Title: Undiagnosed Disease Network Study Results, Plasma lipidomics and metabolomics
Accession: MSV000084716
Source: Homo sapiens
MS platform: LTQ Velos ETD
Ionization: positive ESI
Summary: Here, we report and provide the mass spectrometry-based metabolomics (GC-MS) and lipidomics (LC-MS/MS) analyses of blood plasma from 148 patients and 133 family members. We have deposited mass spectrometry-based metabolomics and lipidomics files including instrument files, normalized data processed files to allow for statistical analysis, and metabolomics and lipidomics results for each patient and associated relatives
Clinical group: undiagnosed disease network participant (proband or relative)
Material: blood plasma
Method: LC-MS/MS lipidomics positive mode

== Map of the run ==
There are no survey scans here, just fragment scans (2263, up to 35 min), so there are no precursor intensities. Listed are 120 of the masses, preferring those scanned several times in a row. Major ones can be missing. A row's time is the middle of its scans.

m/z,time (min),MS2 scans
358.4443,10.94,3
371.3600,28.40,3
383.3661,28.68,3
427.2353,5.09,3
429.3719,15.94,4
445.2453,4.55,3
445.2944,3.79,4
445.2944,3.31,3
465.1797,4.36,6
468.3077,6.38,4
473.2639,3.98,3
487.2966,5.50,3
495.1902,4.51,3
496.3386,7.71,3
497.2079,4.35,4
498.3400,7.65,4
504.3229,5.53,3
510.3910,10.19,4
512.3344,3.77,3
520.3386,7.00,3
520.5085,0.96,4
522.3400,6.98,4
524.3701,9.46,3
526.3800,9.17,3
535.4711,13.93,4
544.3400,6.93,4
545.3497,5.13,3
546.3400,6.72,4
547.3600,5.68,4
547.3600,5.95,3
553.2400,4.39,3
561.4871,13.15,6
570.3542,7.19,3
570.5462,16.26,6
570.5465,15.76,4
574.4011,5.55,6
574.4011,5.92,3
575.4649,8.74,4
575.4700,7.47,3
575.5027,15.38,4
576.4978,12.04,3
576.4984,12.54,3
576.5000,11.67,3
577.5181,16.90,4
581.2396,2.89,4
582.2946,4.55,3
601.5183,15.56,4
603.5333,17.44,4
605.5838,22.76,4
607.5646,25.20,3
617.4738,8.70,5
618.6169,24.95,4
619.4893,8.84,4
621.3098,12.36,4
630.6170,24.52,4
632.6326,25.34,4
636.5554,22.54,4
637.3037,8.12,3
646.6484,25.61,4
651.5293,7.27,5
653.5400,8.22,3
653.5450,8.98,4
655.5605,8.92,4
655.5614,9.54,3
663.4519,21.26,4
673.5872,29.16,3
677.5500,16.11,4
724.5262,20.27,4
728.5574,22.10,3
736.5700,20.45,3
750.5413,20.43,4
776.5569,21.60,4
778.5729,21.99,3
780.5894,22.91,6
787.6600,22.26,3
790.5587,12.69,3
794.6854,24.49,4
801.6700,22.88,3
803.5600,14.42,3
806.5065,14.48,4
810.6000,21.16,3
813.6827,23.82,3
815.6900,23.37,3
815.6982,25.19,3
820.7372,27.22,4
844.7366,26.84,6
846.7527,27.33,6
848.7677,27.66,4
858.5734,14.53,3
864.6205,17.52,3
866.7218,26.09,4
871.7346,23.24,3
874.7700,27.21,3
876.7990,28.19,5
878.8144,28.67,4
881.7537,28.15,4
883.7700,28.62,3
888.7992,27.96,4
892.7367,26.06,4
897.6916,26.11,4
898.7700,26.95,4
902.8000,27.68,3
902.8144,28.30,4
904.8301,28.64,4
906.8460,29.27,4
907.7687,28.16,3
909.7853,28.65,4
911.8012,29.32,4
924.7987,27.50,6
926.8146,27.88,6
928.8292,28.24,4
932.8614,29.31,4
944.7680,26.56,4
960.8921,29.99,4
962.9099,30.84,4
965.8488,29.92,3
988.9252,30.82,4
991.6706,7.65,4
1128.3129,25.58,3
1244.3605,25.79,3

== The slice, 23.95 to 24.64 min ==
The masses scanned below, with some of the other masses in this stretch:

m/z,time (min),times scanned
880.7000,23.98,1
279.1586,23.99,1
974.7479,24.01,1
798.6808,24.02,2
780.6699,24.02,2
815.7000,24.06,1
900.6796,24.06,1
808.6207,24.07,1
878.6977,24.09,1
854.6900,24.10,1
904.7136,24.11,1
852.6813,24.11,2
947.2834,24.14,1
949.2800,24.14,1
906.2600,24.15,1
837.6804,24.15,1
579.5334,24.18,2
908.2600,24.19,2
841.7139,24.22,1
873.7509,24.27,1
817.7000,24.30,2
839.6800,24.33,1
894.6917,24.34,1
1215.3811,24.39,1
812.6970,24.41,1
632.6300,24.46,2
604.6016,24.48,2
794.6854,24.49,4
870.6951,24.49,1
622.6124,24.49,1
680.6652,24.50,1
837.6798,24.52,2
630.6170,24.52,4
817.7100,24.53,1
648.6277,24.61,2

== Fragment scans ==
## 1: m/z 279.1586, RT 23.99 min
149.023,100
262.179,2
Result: Tentatively Dibutyl phthalate, CCCCOC(=O)c1ccccc1C(=O)OCCCC or a related isomer (C16H22O4, [M+H]+). Estimated probability 0.51. Likely class: Benzene and substituted derivatives.

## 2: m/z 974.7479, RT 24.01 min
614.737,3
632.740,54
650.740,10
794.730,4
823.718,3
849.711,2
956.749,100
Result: Ion formula probably C54H104NO13+.

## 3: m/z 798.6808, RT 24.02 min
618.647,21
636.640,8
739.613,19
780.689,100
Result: Ion formula probably C47H92NO8+. Some main peaks are unassigned, so the spectrum may be mixed.

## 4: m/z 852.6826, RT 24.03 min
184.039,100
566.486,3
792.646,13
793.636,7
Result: Likely the lipid PC O-42:4 (C50H94NO7P, [M+H]+). This scan alone may not settle the call. Estimated probability 0.83.

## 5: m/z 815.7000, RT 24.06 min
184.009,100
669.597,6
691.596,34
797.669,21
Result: Ion formula probably C47H96N2O6P+. This scan alone may not settle the call.

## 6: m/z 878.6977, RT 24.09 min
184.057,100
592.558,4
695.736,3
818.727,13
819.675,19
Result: Ion formula probably C52H97NO7P+. This scan alone may not settle the call.

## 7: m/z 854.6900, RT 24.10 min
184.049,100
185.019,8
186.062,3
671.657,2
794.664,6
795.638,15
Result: Ion formula probably C50H95NO7P+. The selected precursor is its M+2 isotope peak. Estimated probability 0.52.

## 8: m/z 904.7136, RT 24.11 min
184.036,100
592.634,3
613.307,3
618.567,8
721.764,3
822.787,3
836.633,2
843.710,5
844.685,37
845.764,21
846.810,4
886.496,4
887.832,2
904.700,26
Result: Ion formula probably C54H99NO7P+. This scan alone may not settle the call.

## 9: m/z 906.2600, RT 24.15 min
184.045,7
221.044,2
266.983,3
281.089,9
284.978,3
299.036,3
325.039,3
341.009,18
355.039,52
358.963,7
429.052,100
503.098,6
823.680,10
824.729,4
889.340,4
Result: Reads as siloxane background ion. This scan alone may not settle the call. Estimated probability 0.93.

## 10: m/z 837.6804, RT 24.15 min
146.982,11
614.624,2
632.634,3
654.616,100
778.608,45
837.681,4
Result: Losses from the precursor: C3H9N to 778.608. Fragments: 778.608 C44H86NNaO6P+, 146.982 C2H5NaO4P+. Likely the lipid SM 42:1;O2 (C47H95N2O6P, [M+Na]+). Estimated probability 0.83.

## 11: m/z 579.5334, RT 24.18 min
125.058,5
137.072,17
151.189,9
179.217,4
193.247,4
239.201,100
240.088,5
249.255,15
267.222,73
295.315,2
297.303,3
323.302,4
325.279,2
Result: Ion formula C37H71O4+; adduct and structure open. This scan alone may not settle the call.

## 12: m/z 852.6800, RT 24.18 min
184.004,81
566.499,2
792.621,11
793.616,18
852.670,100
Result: Ion formula C50H95NO7P+; adduct and structure open. This scan alone may not settle the call.

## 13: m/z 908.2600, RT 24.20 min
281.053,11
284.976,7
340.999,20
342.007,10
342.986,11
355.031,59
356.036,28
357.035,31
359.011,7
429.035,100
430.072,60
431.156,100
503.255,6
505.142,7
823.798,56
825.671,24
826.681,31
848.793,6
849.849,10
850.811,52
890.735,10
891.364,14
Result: Reads as siloxane background ion. This scan alone may not settle the call. Estimated probability 0.93.

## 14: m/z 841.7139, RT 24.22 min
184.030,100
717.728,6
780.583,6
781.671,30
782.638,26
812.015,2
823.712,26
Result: Ion formula probably C49H98N2O6P+. This scan alone may not settle the call.

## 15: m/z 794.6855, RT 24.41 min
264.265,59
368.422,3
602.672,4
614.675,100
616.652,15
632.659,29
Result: Ion formula probably C48H92NO7+.

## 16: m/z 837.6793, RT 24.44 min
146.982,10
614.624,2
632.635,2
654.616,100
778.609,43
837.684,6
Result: Losses from the precursor: C3H9N to 778.609. Fragments: 778.609 C44H86NNaO6P+, 146.982 C2H5NaO4P+. Likely the lipid SM 42:1;O2 (C47H95N2O6P, [M+Na]+). Estimated probability 0.83.

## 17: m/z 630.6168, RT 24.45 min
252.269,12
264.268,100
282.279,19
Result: Assigned ions: 282.279 C18H36NO+, 264.268 C18H34N+, 252.269 C17H34N+. A weak lead: Cer 42:2;O2, C42H81NO3, [M+H-H2O]+. Estimated probability 0.67.

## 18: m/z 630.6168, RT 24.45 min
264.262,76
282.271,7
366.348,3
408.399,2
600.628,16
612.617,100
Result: Ion formula probably C42H80NO2+. Some main peaks are unassigned, so the spectrum may be mixed.

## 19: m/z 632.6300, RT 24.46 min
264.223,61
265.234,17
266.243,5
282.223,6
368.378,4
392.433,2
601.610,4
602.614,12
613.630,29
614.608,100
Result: Ion formula C42H82NO2+; adduct and structure open. This scan alone may not settle the call. Some main peaks are unassigned, so the spectrum may be mixed.

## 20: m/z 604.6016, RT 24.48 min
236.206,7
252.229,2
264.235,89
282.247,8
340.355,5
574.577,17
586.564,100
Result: Ion formula C40H78NO2+; adduct and structure open. This scan alone may not settle the call.

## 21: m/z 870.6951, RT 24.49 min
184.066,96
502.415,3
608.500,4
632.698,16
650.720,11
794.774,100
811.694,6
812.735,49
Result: Ion formula probably C50H97NO8P+. This scan alone may not settle the call.

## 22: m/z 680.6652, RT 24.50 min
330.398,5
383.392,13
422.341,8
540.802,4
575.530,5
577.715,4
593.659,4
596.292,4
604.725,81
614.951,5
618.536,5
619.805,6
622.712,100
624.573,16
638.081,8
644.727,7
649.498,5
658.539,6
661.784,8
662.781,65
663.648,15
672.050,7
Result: Reads as inorganic or metal-containing ion. Estimated probability 0.65.

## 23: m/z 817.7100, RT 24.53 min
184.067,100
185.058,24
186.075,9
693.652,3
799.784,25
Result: Ion formula probably C47H98N2O6P+. This scan alone may not settle the call. Some main peaks are unassigned, so the spectrum may be mixed.

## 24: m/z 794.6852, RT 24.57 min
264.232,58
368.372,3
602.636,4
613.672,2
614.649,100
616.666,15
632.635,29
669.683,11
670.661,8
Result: Losses from the precursor: C6H10O5 to 632.635. Ion formula C48H92NO7+; adduct and structure open. This scan alone may not settle the call.

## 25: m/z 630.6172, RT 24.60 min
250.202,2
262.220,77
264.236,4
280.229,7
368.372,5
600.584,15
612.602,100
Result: Ion formula probably C42H80NO2+. This scan alone may not settle the call.

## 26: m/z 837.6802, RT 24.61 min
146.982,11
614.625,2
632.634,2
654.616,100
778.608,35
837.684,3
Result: Losses from the precursor: C3H9N to 778.608. Fragments: 778.608 C44H86NNaO6P+, 146.982 C2H5NaO4P+. Likely the lipid SM 42:1;O2 (C47H95N2O6P, [M+Na]+). Estimated probability 0.83.

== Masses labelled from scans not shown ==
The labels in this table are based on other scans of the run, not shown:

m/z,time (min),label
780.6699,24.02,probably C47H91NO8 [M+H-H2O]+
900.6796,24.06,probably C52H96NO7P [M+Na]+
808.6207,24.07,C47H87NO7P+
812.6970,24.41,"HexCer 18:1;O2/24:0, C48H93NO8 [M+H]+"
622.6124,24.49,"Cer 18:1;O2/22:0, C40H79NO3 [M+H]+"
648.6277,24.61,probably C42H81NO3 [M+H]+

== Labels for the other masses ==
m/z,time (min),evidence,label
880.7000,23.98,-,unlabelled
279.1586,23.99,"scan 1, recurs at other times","tentatively Dibutyl phthalate or an isomer, C16H22O4 [M+H]+, usually a lab contaminant (perhaps background, or a peak's tail)"
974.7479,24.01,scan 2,tentatively C54H104NO13+
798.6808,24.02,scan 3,tentatively C47H92NO8+ (the spectrum may be mixed)
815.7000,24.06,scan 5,tentatively C47H96N2O6P+
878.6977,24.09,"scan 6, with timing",probably [M+H]+ of the molecule that gives 900.6796 (C52H96NO7P)
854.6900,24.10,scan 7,perhaps an isotope peak of C50H95NO7P+
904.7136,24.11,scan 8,tentatively C54H99NO7P+
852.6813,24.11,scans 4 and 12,"likely PC O-42:4, C50H94NO7P [M+H]+"
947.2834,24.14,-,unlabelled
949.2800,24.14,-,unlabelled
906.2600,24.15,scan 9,probably a siloxane background ion
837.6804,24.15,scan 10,"likely SM 42:1;O2, C47H95N2O6P [M+Na]+"
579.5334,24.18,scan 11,probably C37H71O4+
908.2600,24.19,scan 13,probably a siloxane background ion
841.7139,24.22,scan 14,tentatively C49H98N2O6P+
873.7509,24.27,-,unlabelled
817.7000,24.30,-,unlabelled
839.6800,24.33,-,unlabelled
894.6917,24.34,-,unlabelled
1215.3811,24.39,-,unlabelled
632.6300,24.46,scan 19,probably C42H82NO2+ (the spectrum may be mixed)
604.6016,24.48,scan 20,probably C40H78NO2+
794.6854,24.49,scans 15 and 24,tentatively C48H92NO7+
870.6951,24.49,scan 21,tentatively C50H97NO8P+
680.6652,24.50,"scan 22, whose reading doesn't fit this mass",unlabelled
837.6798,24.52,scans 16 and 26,"likely SM 42:1;O2, C47H95N2O6P [M+Na]+"
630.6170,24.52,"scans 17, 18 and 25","tentatively Cer 42:2;O2, C42H81NO3 [M+H-H2O]+"
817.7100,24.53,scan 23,tentatively C47H98N2O6P+ (the spectrum may be mixed)

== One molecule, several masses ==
- At 24.06 min, 2 masses probably come from one molecule, C52H96NO7P: 900.6796 [M+Na]+ and 878.6977 [M+H]+.